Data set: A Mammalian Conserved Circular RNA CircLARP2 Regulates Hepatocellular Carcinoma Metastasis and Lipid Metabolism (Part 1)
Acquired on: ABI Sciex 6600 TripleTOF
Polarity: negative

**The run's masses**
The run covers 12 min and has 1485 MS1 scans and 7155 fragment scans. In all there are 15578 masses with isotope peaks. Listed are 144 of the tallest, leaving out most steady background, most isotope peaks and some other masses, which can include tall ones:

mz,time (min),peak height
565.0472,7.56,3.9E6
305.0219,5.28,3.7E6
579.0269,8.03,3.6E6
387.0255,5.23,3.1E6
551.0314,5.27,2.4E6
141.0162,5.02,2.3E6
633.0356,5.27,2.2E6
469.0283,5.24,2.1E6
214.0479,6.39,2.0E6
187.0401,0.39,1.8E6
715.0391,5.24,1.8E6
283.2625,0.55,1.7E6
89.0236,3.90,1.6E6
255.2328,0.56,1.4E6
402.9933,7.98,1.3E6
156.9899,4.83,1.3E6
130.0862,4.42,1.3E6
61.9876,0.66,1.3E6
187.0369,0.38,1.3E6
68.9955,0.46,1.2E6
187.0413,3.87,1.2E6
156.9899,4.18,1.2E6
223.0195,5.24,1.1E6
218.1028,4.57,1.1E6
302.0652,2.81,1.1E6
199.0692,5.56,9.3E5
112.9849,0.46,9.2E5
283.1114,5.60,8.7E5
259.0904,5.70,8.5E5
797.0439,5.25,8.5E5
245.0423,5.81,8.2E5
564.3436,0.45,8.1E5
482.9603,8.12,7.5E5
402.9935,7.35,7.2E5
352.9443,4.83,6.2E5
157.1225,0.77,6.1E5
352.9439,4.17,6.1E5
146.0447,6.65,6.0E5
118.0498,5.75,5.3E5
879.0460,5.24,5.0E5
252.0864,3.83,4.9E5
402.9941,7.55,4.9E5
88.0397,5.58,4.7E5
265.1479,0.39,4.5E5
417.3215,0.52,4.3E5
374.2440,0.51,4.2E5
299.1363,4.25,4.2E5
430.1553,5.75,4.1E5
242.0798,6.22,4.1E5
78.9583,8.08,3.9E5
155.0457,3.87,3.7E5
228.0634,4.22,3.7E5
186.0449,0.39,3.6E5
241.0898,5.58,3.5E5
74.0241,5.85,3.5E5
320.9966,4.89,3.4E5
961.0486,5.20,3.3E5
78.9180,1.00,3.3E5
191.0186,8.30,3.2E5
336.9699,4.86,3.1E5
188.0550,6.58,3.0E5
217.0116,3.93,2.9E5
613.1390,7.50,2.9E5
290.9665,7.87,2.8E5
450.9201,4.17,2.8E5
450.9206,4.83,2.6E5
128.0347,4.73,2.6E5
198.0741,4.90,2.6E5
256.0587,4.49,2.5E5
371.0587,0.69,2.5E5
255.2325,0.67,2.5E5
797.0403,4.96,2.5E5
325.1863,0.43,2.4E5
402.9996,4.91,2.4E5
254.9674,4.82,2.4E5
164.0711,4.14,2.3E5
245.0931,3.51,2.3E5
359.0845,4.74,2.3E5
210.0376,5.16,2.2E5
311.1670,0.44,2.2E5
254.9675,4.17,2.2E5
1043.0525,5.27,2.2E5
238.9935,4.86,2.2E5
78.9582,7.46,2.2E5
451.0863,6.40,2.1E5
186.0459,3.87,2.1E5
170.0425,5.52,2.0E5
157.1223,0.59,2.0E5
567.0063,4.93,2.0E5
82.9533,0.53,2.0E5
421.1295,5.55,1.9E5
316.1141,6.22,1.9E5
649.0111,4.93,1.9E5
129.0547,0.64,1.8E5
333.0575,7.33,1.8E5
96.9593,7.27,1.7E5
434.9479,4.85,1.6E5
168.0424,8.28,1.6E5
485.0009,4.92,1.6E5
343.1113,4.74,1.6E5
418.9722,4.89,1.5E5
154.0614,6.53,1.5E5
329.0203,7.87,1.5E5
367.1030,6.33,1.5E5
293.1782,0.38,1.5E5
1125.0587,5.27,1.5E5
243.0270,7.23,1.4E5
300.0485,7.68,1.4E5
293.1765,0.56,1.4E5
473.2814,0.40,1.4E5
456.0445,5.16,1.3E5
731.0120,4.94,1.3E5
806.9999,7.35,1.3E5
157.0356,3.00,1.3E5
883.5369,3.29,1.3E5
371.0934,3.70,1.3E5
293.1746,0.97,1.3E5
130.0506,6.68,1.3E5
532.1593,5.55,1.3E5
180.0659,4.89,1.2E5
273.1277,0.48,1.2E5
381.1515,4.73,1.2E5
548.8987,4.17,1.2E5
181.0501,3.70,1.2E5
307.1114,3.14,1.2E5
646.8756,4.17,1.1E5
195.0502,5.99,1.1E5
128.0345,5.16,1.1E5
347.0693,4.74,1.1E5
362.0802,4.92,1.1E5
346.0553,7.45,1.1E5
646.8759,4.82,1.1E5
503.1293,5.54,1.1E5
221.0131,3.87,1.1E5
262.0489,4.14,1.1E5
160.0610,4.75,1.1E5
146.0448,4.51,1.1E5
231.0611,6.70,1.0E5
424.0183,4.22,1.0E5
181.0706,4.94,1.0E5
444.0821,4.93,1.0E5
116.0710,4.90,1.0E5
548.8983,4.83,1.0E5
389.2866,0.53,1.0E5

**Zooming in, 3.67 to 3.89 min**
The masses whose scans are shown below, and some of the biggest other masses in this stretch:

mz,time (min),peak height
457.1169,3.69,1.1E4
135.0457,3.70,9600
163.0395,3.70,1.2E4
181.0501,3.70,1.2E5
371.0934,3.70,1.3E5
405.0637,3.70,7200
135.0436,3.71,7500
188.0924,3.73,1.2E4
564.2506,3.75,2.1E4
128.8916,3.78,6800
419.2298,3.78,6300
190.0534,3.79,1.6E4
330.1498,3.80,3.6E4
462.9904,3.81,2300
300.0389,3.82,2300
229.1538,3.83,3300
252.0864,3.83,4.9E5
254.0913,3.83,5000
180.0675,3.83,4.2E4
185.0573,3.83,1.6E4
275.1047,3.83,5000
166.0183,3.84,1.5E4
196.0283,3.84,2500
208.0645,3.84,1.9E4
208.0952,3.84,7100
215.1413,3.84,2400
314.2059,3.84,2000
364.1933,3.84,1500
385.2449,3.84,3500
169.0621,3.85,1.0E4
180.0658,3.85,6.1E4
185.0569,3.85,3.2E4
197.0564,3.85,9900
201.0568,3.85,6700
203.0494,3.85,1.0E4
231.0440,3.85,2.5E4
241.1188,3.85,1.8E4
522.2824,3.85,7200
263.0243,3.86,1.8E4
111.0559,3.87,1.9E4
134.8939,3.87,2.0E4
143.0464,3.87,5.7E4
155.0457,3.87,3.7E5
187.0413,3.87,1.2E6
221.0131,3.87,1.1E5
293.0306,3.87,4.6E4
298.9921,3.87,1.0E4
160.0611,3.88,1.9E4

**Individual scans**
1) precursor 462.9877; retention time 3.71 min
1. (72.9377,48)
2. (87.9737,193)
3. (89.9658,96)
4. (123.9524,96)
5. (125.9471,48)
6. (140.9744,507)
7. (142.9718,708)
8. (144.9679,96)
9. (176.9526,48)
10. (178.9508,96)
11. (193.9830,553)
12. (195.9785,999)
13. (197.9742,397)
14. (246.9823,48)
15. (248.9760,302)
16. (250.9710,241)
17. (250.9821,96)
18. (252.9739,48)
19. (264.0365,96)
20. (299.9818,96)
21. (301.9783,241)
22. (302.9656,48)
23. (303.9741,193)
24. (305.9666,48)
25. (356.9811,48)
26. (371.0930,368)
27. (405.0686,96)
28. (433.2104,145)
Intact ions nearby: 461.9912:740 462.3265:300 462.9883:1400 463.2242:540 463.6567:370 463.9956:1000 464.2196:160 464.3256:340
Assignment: Reads as inorganic or metal-containing ion. The spectrum may be mixed.

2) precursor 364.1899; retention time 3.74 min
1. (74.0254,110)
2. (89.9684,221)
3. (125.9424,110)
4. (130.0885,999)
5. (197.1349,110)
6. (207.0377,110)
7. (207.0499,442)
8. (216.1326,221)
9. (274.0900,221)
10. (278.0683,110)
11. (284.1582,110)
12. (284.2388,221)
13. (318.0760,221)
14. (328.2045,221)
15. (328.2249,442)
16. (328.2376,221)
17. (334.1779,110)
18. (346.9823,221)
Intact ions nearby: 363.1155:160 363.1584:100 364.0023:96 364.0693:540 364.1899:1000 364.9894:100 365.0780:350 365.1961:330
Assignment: Losses from the precursor: CH2O to 334.1779. Small ions: 74.0254 C2H4NO2-.

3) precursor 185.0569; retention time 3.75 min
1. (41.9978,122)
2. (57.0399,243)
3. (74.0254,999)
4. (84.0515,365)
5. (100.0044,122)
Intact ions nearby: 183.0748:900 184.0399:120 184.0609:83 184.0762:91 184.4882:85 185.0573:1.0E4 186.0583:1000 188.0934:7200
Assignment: Fragment formulas: 74.0254 C2H4NO2-, 41.9978 CNO-. Ion C7H9N2O4-, likely [M-H]- of C7H10N2O4; structure open. Class: Carboxylic acids and derivatives.

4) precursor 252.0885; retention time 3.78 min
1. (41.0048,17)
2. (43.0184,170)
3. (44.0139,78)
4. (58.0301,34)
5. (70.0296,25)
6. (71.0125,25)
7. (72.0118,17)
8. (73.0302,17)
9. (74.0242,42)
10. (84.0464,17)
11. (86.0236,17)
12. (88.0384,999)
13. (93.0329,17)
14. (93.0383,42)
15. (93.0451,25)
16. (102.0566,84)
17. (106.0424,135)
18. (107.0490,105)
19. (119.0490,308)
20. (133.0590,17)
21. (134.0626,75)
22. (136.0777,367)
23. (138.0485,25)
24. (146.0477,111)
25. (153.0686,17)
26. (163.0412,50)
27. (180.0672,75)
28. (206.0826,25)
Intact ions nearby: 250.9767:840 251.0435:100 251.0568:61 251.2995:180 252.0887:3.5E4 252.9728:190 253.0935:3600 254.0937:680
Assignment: Peaks explained: 119.0490 C8H7O-, 43.0184 C2H3O-. [M-H]- of C12H15NO5, probably N-Lactoyl-tyrosine (N-Lac-Tyr), CC(O)C(=O)NC(Cc1ccc(O)cc1)C(=O)O.

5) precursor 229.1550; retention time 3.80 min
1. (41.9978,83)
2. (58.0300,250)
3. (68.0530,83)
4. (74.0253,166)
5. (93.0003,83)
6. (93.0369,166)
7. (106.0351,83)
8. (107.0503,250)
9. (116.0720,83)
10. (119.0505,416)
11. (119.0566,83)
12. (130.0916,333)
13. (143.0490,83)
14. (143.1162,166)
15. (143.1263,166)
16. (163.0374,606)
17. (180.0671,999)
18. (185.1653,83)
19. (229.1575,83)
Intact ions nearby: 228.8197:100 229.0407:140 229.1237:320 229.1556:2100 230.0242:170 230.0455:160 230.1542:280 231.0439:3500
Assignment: Small ions: 116.0720 C5H10NO2-, 74.0253 C2H4NO2-, 58.0300 C2H4NO-.

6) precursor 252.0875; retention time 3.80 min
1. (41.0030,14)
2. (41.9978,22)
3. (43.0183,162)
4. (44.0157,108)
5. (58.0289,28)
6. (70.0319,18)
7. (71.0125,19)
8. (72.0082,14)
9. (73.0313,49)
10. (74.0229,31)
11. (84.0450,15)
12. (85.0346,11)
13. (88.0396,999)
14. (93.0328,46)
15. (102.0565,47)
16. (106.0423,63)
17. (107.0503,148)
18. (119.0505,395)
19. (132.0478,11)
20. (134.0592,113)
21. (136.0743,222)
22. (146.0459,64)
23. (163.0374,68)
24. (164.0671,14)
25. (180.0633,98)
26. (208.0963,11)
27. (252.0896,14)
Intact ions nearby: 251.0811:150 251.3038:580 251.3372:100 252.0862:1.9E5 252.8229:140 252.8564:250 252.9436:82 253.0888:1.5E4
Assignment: Assigned ions: 119.0505 C8H7O-, 88.0396 C3H6NO2-. Tentative: N-Lactoyl-tyrosine (N-Lac-Tyr) (C12H15NO5, [M-H]-), OC(=NC(Cc1ccc(O)cc1)C(=O)O)C(C)O, or a close isomer. Compound class: Organic acids and derivatives / Carboxylic acids and derivatives.

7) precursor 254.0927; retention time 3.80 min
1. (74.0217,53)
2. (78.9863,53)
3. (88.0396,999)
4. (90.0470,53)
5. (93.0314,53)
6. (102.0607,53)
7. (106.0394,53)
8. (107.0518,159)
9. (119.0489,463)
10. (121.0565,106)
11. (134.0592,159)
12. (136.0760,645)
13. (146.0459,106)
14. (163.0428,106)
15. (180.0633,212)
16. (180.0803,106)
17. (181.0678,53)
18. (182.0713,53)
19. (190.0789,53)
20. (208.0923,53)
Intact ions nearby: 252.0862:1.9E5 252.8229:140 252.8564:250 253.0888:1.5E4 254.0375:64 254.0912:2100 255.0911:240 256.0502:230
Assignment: Tentative formulas, best first: C14H12N3O2-, score 0.69. Top candidate: [M-H]- of C14H13N3O2. If C14H12N3O2-: fragments: 180.0803 C13H10N-, 88.0396 C3H6NO2-.

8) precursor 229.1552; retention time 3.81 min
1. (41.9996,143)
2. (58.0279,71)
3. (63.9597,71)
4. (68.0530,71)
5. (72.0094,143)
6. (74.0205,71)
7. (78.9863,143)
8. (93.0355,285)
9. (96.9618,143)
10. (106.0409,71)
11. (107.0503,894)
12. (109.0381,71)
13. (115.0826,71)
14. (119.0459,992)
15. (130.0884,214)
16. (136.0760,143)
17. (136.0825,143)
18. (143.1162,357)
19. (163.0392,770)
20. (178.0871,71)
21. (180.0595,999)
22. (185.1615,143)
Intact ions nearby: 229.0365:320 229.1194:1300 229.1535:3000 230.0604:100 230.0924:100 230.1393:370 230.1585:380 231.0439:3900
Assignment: Small ions: 72.0094 C2H2NO2-.

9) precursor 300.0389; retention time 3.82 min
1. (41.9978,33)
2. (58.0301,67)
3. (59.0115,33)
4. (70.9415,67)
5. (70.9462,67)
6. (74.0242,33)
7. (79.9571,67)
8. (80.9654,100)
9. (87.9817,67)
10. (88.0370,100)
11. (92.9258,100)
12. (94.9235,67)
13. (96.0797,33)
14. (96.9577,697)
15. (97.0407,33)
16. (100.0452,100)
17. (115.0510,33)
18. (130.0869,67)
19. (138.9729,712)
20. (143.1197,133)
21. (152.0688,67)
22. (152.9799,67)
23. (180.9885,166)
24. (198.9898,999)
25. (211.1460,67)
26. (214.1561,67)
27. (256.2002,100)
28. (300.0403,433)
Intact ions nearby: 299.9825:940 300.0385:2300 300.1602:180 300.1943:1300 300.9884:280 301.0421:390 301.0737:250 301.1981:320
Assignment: Peaks explained: 130.0869 C6H12NO2-, 80.9654 HO3S-, 58.0301 C2H4NO-. Ion C8H14NO9S-, likely [M-H]- of C8H15NO9S; structure open. The spectrum may be mixed.

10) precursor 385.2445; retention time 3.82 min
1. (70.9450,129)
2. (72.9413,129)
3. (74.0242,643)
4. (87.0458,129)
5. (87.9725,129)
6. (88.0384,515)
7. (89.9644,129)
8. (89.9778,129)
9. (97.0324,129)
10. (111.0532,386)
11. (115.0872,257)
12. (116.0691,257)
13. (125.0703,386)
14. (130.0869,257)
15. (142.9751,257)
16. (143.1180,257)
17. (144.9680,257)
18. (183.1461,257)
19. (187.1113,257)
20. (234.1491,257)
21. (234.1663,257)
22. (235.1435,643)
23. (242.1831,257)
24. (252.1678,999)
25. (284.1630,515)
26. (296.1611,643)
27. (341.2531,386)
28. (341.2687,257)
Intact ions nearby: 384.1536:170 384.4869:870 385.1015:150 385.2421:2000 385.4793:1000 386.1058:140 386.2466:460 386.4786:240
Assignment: Losses from the precursor: CO2 to 341.2531. Small ions: 115.0872 C5H11N2O-, 87.0458 C4H7O2-, 74.0242 C2H4NO2-. Tentative formulas, best first: C18H33N4O5-, score 0.10.

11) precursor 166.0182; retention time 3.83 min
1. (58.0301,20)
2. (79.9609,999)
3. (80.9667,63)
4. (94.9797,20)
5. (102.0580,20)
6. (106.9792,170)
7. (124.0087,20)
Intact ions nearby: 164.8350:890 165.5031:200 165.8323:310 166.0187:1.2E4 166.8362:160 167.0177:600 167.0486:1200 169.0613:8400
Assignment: Reads as inorganic or metal-containing ion.

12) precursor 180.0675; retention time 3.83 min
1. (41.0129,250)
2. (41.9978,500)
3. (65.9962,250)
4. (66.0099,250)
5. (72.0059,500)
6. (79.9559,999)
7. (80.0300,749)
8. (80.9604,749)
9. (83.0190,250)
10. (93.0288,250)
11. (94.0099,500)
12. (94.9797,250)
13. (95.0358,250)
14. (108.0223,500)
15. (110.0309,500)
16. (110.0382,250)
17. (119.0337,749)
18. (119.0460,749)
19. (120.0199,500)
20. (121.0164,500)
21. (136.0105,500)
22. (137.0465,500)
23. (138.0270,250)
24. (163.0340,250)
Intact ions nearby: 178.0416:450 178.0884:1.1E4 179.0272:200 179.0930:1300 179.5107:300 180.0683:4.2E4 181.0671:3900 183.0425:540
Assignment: Best ion formula, uncertain: C9H10NO3-. May be an in-source fragment. Some main peaks are unassigned, so the spectrum may be mixed.

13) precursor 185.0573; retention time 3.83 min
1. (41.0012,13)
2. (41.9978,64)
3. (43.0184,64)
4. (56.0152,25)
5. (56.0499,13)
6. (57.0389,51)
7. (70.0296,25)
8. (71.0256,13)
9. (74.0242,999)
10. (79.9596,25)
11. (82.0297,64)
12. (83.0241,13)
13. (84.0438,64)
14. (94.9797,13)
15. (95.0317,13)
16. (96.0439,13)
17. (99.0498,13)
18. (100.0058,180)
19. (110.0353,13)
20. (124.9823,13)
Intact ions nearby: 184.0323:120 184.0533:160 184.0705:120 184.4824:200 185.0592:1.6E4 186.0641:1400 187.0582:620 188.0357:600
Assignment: Ion C7H9N2O4-, likely [M-H]- of C7H10N2O4; structure open. Class: Carboxylic acids and derivatives.

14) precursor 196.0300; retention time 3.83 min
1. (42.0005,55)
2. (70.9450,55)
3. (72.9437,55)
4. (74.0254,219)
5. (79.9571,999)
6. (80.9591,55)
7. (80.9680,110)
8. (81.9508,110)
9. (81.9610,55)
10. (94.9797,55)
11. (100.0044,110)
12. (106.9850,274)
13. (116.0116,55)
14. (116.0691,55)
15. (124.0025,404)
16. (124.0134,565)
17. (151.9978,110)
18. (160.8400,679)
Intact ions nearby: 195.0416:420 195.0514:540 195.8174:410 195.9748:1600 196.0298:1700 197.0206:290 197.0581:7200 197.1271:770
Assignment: Small ions: 74.0254 C2H4NO2-. The spectrum may be mixed.

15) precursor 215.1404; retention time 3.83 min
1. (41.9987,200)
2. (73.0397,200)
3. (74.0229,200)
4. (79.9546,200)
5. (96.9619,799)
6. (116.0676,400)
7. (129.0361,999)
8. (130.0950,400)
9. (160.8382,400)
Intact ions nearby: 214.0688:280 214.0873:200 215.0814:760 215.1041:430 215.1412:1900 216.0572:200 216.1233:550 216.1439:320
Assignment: Best ion formula, uncertain: C10H19N2O3-. This scan alone may not settle the call. Some main peaks are unassigned, so the spectrum may be mixed.

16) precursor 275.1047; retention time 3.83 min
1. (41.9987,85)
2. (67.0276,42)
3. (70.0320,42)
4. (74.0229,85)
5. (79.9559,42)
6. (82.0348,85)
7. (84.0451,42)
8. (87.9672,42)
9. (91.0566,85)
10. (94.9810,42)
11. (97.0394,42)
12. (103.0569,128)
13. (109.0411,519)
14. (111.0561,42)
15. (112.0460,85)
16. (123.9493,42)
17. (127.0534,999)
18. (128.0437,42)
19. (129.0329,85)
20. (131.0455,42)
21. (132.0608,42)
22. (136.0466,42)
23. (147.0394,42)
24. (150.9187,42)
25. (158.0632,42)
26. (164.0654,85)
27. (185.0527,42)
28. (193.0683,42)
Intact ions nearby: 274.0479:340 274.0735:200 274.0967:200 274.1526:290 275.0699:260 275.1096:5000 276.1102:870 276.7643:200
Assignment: Fragment formulas: 131.0455 C4H7N2O3-, 111.0561 C5H7N2O-, 109.0411 C5H5N2O-, 84.0451 C4H6NO-, 41.9987 CNO-. Best ion formula, uncertain: C14H15N2O4-. Some main peaks are unassigned, so the spectrum may be mixed.

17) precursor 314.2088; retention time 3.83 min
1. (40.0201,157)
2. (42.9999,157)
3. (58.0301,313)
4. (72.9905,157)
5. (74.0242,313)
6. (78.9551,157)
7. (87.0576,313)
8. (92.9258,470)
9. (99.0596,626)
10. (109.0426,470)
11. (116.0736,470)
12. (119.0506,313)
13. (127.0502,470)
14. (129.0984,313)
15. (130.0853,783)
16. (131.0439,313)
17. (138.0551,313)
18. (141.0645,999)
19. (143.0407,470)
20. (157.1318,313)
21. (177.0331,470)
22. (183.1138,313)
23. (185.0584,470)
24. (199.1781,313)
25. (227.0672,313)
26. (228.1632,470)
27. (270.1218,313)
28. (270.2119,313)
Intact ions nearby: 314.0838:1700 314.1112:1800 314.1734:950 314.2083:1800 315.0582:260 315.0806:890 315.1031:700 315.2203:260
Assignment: Composition C15H28N3O4-; not identified further. This scan alone may not settle the call. Some main peaks are unassigned, so the spectrum may be mixed. The spectrum may be mixed.

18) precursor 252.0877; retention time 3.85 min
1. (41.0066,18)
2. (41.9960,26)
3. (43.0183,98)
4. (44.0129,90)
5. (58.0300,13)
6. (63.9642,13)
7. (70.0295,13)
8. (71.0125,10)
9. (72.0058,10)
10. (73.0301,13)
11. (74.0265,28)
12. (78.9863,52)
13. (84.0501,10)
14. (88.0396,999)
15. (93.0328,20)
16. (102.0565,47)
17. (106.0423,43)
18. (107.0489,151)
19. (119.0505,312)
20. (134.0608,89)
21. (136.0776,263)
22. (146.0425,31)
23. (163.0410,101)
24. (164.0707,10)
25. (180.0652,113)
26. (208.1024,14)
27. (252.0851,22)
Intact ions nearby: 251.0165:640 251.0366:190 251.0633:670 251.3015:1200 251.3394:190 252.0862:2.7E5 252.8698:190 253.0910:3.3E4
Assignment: Fragments: 180.0652 C9H10NO3-, 136.0776 C8H10NO-, 119.0505 C8H7O-, 88.0396 C3H6NO2-. [M-H]-, C12H15NO5, CC(O)C(O)=NC(Cc1ccc(O)cc1)C(=O)O, N-Lactoyl-tyrosine (N-Lac-Tyr) [level 2]. Compound class: Organic acids and derivatives > Carboxylic acids and derivatives.

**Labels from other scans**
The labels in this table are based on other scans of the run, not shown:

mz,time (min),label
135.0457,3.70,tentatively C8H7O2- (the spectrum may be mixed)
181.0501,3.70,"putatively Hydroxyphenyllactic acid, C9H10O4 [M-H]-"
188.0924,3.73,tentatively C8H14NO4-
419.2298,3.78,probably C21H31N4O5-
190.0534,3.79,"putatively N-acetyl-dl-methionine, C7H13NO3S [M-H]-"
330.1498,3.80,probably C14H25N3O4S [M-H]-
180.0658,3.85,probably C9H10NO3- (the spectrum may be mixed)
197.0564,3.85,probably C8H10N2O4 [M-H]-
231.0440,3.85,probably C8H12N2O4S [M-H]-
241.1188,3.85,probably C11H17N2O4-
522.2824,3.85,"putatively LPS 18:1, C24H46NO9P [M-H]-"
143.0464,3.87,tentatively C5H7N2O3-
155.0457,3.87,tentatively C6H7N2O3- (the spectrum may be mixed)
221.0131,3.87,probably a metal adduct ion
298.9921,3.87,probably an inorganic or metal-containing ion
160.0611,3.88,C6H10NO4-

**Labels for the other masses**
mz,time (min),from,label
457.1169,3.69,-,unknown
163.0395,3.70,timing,probably [M-H-H2O]- of the molecule that gives 181.0501 (putatively Hydroxyphenyllactic acid)
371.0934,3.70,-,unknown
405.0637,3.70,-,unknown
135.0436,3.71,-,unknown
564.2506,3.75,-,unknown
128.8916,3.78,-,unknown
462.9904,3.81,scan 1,probably an inorganic or metal-containing ion
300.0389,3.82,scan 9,probably C8H15NO9S [M-H]- (the spectrum may be mixed)
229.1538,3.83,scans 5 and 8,unknown
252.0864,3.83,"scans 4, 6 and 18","likely N-Lactoyl-tyrosine (N-Lac-Tyr), C12H15NO5 [M-H]-"
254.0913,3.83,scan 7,unknown
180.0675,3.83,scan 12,tentatively C9H10NO3- (the spectrum may be mixed)
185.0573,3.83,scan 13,probably C7H10N2O4 [M-H]-
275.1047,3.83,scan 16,tentatively C14H15N2O4- (the spectrum may be mixed)
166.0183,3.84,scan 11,probably an inorganic or metal-containing ion
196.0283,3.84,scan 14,unknown
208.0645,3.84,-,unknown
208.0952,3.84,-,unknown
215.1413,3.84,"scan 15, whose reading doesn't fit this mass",unknown
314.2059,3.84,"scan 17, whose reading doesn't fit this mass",unknown
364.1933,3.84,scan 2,unknown
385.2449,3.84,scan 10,unknown
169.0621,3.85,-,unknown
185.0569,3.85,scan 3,probably C7H10N2O4 [M-H]-
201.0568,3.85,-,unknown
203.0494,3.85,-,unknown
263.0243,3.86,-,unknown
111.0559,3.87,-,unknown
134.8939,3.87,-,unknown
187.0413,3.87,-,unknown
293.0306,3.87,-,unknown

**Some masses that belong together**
- At 3.70 min, 2 masses probably come from one molecule, putatively Hydroxyphenyllactic acid (C9H10O4): 181.0501 [M-H]- and 163.0395 [M-H-H2O]-.